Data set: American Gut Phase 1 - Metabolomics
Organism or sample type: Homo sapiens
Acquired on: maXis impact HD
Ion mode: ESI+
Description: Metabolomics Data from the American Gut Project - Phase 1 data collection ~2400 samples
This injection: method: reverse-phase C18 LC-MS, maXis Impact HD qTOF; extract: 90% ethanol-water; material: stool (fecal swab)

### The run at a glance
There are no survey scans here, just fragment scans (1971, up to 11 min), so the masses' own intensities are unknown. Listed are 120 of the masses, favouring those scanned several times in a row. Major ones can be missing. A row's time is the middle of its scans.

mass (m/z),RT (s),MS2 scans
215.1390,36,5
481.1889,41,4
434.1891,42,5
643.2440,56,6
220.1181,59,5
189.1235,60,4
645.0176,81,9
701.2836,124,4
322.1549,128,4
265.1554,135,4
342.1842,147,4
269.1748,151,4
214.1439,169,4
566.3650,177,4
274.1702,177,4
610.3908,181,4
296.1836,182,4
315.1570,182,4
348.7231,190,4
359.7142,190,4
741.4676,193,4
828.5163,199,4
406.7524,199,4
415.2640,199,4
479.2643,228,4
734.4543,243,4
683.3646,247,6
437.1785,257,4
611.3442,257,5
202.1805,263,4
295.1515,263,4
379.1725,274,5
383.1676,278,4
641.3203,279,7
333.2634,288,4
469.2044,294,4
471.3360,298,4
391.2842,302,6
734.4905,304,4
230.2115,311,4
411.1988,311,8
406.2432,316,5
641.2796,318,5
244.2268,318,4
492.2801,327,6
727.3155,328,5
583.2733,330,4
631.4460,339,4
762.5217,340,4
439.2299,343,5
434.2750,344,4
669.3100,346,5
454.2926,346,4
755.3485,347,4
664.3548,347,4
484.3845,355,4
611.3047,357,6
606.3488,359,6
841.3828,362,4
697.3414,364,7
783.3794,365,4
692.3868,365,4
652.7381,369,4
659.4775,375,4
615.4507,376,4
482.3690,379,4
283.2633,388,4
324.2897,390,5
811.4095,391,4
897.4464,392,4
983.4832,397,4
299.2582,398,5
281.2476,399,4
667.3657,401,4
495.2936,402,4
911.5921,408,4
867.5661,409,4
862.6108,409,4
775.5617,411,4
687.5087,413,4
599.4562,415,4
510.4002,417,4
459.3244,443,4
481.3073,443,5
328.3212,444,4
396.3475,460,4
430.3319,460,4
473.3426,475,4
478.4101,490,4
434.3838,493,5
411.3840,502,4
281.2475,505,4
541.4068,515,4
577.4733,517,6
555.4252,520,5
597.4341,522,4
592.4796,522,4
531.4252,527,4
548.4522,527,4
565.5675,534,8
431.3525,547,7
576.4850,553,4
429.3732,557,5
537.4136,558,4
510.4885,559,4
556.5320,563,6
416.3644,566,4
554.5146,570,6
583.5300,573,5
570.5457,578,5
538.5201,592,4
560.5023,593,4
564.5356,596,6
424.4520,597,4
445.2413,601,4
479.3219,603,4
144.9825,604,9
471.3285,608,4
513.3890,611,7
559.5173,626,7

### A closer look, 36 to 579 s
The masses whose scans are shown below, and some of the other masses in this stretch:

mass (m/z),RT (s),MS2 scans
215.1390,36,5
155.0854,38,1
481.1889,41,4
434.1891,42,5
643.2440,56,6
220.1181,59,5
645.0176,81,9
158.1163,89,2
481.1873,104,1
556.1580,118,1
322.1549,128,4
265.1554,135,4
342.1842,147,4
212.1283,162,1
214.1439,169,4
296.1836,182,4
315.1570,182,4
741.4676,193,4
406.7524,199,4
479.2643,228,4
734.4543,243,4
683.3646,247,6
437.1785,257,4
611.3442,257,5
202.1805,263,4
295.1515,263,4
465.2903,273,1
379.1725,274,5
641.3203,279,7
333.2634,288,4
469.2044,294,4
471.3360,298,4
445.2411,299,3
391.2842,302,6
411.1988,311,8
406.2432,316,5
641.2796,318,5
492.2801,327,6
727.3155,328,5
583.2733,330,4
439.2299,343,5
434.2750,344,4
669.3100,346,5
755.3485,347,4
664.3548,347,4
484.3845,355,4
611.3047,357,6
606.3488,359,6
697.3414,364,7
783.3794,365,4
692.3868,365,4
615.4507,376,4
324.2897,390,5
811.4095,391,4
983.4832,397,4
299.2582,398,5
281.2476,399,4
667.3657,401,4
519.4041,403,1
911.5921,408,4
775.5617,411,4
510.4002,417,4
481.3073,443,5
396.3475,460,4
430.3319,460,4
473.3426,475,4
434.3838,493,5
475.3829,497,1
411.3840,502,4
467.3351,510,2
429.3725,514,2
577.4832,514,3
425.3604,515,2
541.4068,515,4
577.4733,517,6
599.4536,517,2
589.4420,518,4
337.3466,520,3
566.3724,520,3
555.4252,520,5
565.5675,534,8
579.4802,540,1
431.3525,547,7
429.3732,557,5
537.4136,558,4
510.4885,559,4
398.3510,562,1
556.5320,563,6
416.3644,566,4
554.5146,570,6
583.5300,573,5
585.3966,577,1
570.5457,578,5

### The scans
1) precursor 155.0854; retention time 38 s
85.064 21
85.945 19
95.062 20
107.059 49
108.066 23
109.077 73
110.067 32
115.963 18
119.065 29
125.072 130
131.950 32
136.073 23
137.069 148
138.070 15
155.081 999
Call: Losses from the precursor: 2 H2O to 119.065.

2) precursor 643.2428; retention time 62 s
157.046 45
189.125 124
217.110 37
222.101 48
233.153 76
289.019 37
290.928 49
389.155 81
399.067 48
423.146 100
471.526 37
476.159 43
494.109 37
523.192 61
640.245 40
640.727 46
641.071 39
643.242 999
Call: Not annotated.

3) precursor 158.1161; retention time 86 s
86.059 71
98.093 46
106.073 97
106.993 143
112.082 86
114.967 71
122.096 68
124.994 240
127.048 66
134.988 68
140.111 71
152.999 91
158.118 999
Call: Losses from the precursor: 2 H2O to 122.096.

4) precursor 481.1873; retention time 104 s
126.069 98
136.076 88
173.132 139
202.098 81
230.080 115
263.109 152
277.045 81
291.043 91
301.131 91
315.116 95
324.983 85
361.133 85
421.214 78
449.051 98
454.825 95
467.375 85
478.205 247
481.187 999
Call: Low-mass fragments fit 173.132 C13H17+, 136.076 C8H10NO+. Often a marker: 136.076 (tyrosine immonium); isomers are possible.

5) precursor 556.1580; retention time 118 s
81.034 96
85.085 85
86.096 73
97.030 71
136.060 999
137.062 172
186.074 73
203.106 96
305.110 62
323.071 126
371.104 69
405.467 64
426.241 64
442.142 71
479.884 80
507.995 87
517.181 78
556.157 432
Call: Low-mass fragments fit 86.096 C5H12N+, 81.034 C5H5O+.

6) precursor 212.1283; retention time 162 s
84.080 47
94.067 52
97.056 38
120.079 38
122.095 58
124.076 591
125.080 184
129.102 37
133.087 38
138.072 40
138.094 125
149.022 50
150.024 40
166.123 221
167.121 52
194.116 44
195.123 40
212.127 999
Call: Likely formula C11H17NO3 ([M+H]+, ion C11H18NO3+).
Peak assignments:
- m/z 212.127 precursor
- m/z 166.123 C10H16NO+ (CH2O2 lost)
- m/z 124.076 C7H10NO+ (C4H8O2 lost)
- m/z 122.095 C8H12N+ (C3H6O3 lost)
- m/z 84.080 C5H10N+

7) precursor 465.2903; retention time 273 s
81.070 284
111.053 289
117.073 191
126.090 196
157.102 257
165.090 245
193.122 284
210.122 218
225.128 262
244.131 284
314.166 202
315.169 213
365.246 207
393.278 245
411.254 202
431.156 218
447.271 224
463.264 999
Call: Low-mass fragments fit 81.070 C6H9+.

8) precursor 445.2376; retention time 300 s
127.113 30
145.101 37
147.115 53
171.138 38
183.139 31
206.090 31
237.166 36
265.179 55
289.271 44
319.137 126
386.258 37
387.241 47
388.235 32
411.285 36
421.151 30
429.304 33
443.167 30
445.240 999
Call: Low-mass fragments fit 171.138 C10H19O2+, 145.101 C11H13+.

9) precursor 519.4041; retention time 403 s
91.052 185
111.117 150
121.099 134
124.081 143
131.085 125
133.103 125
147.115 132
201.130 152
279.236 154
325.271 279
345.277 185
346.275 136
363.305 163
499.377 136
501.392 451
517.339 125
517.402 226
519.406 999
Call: Ion formula probably C32H55O5+.

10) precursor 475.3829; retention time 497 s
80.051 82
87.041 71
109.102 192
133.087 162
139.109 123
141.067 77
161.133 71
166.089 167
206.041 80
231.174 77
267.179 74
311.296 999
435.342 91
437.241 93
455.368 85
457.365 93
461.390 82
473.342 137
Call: Low-mass fragments fit 161.133 C12H17+, 133.087 C6H13O3+. Often a marker: 133.087 (polyethylene glycol unit); isomers are possible.

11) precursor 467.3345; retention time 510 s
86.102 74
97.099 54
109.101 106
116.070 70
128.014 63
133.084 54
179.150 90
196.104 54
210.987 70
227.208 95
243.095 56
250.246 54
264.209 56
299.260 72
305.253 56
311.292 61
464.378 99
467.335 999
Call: Ion formula probably C25H48NaO6+. Another ion of the same compound would help confirm this.

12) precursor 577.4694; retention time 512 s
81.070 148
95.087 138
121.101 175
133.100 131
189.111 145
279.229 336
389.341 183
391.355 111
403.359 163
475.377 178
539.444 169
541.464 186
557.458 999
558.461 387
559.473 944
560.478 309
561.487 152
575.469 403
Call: Ion formula probably C32H65O8+. This scan alone may not settle the call. Some main peaks are unassigned, so the spectrum may be mixed.

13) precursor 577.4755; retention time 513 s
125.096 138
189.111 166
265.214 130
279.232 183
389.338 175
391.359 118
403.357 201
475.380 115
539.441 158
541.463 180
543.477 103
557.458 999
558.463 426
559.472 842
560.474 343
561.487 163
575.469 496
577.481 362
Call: Low-mass fragments fit 125.096 C8H13O+.

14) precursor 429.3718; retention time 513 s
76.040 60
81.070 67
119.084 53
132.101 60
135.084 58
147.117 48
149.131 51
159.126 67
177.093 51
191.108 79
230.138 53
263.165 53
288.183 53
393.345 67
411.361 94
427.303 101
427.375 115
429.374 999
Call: Ion formula probably C29H49O2+.

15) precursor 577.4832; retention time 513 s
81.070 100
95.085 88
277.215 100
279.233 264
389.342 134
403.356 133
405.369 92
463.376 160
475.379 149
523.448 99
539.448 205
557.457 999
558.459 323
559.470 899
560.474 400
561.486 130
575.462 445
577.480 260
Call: Ion formula C36H65O5+; adduct and structure open. This scan alone may not settle the call.

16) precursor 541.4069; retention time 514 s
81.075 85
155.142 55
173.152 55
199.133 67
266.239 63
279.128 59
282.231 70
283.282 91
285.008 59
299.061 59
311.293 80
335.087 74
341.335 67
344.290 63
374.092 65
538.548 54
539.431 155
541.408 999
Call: Ion formula probably C29H58NaO7+. Another ion of the same compound would help confirm this.

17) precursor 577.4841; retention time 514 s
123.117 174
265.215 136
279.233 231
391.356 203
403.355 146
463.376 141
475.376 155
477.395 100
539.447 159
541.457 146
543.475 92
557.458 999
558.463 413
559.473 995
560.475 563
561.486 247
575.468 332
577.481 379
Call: Ion formula C36H65O5+; adduct and structure open. This scan alone may not settle the call.
Peak assignments:
- m/z 577.481 precursor
- m/z 559.473 C36H63O4+ (H2O lost)
- m/z 541.457 C36H61O3+ (2 H2O lost)
- m/z 477.395 C30H53O4+
- m/z 475.376 C30H51O4+
- m/z 463.376 C29H51O4+
- m/z 403.355 C27H47O2+
- m/z 391.356 C26H47O2+
- m/z 265.215 C17H29O2+
- m/z 123.117 C9H15+

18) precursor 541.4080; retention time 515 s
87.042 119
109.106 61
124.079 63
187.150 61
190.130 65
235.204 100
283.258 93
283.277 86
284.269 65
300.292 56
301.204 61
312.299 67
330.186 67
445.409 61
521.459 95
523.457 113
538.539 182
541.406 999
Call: Ion formula probably C29H58NaO7+. Another ion of the same compound would help confirm this.

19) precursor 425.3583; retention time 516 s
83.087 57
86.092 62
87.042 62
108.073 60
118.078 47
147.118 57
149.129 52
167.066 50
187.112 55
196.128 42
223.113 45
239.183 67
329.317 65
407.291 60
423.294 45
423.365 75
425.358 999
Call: Ion formula probably C24H50NaO4+. Another ion of the same compound would help confirm this.

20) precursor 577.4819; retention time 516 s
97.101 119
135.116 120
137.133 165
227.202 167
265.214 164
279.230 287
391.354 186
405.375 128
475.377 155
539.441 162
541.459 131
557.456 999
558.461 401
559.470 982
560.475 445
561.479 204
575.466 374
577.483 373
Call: Ion formula C36H65O5+; adduct and structure open. This scan alone may not settle the call.

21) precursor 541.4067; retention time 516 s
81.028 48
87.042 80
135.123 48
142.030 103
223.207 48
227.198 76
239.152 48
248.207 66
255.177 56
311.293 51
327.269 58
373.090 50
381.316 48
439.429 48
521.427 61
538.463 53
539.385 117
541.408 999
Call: Ion formula probably C29H58NaO7+. Another ion of the same compound would help confirm this.

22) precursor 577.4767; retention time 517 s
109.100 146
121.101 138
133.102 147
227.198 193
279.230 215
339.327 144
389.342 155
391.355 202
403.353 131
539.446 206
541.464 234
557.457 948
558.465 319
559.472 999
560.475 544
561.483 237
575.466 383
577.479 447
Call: Low-mass fragments fit 133.102 C10H13+, 121.101 C9H13+, 109.100 C8H13+.

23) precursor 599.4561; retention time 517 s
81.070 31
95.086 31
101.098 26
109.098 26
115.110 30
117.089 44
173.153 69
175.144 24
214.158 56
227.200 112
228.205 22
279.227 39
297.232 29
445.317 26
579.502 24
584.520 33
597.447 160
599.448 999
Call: Ion formula probably C30H64NO10+. The selected precursor is its M+1 isotope peak.

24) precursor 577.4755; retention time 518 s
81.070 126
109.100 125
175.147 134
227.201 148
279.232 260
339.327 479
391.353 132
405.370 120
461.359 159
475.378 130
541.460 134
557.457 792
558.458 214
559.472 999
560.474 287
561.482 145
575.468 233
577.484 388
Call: Low-mass fragments fit 109.100 C8H13+, 81.070 C6H9+.

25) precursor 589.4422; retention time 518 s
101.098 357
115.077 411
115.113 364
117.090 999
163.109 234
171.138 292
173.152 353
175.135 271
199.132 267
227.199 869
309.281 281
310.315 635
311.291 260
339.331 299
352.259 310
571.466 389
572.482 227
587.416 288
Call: Ion formula probably C36H61O6+. This scan alone may not settle the call.

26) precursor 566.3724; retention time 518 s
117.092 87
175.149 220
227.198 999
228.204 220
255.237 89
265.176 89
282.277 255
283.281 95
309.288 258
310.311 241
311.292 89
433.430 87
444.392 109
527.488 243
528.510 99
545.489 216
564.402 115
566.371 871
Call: Low-mass fragments fit 117.092 C6H13O2+.

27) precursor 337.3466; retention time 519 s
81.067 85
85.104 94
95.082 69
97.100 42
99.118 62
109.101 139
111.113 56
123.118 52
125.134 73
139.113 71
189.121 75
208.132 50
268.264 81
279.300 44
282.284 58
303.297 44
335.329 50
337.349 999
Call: Low-mass fragments fit 109.101 C8H13+.

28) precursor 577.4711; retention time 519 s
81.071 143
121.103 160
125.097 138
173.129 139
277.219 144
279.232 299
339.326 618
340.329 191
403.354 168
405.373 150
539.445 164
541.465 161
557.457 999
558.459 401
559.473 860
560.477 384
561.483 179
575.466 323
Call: Ion formula probably C32H65O8+. This scan alone may not settle the call. Some main peaks are unassigned, so the spectrum may be mixed.

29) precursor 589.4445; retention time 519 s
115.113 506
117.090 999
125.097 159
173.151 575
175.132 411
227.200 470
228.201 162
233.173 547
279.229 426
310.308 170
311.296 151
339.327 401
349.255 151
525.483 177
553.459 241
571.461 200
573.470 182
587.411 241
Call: Ion formula probably C36H61O6+. This scan alone may not settle the call.

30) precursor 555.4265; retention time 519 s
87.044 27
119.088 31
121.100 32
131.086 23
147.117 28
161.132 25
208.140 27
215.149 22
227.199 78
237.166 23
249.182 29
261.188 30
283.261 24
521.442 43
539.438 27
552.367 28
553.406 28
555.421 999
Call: Ion formula probably C30H60NaO7+. This scan alone may not settle the call.

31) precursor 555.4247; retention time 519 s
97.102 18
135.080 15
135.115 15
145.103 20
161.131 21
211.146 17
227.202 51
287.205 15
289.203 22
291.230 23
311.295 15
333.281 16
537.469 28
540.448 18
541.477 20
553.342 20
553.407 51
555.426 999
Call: Ion formula C30H60NaO7+; adduct and structure open. This scan alone may not settle the call.

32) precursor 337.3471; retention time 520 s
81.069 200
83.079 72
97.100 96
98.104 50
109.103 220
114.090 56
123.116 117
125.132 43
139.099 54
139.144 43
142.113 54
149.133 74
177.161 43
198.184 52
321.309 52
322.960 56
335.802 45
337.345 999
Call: Ion formula probably C23H45O+. This scan alone may not settle the call.

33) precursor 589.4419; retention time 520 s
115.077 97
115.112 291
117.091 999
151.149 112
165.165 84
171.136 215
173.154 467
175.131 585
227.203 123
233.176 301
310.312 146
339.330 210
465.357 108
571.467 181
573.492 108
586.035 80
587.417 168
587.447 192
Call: Ion formula probably C36H61O6+. This scan alone may not settle the call.

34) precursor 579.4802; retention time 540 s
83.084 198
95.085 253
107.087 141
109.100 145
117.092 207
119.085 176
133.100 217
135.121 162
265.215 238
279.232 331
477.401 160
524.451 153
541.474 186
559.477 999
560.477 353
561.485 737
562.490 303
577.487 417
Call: Low-mass fragments fit 119.085 C9H11+, 95.085 C7H11+.

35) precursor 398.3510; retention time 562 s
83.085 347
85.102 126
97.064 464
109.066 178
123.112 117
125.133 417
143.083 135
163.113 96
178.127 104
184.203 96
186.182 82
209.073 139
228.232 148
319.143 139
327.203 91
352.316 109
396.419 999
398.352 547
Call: Low-mass fragments fit 125.133 C9H17+, 83.085 C6H11+.

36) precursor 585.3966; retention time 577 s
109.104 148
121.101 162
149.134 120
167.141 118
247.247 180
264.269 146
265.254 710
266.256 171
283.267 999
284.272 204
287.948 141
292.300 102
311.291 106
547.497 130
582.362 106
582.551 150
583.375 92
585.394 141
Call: Low-mass fragments fit 121.101 C9H13+.

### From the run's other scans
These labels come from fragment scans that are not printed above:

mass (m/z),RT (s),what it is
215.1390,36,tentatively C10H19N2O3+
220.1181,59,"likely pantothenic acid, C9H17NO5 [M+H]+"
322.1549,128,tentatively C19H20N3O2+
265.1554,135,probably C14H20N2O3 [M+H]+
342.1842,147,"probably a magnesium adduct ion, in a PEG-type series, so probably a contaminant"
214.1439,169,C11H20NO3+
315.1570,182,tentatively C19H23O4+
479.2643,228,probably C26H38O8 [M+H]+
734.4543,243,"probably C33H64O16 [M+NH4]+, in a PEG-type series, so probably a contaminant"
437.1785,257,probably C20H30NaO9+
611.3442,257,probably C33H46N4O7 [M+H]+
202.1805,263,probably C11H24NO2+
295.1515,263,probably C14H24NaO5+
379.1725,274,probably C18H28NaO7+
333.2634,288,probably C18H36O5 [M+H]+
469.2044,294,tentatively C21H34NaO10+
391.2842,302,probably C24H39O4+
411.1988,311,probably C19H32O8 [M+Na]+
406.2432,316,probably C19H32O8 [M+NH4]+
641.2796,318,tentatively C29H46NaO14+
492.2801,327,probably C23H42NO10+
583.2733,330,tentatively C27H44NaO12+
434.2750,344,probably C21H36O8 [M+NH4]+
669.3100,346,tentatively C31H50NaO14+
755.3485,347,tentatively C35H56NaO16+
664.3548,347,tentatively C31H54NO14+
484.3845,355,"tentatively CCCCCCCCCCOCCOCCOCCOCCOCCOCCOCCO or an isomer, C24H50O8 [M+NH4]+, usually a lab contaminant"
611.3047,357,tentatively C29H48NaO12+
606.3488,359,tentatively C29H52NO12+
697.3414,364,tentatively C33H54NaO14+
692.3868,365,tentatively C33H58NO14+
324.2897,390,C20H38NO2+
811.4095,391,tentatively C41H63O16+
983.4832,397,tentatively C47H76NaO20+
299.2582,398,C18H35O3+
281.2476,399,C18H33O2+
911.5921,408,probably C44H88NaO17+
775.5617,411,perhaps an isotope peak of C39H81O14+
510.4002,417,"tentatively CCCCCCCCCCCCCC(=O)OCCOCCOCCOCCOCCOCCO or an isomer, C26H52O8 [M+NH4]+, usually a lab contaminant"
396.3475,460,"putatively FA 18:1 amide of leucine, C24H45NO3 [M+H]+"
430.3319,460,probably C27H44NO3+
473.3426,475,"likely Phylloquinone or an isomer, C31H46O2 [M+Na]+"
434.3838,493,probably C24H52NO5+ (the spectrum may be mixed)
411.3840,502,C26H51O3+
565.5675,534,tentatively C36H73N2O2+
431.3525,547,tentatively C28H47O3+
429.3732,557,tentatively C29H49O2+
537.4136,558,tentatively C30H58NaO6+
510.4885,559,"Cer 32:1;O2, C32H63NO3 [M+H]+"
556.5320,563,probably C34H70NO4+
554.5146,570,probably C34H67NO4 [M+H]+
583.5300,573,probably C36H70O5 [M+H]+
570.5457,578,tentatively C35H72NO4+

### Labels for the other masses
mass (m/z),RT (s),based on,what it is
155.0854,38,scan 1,unknown
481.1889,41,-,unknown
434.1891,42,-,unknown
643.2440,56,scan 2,unknown
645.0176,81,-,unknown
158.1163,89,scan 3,unknown
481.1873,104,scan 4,unknown
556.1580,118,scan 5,unknown
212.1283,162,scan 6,probably C11H17NO3 [M+H]+
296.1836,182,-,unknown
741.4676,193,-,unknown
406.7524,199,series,"likely an ethoxylated polymer, one of a series 44.026 Da apart in neutral mass"
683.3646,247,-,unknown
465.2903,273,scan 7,unknown
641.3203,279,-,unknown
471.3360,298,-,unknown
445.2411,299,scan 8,unknown
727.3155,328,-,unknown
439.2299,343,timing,probably [M+Na]+ of the molecule that gives 434.2750 (C21H36O8)
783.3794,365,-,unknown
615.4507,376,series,"likely an ethoxylated polymer, one of a series 44.026 Da apart in neutral mass"
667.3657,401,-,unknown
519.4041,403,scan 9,tentatively C32H55O5+
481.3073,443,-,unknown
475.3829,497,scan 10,unknown
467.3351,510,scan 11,tentatively C25H48NaO6+
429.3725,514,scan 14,tentatively C29H49O2+
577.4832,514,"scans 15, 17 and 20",probably C36H65O5+
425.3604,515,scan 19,tentatively C24H50NaO4+
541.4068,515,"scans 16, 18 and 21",tentatively C29H58NaO7+
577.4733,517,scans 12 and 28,tentatively C32H65O8+ (the spectrum may be mixed)
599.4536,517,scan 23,perhaps an isotope peak of C30H64NO10+
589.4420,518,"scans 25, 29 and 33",tentatively C36H61O6+
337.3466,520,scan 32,tentatively C23H45O+
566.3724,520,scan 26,unknown
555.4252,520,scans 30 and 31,tentatively C30H60NaO7+
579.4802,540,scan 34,unknown
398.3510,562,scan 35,unknown
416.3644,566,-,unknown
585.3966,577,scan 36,unknown

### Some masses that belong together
- At 344 s, 2 masses probably come from one molecule, C21H36O8: 434.2750 [M+NH4]+ and 439.2299 [M+Na]+.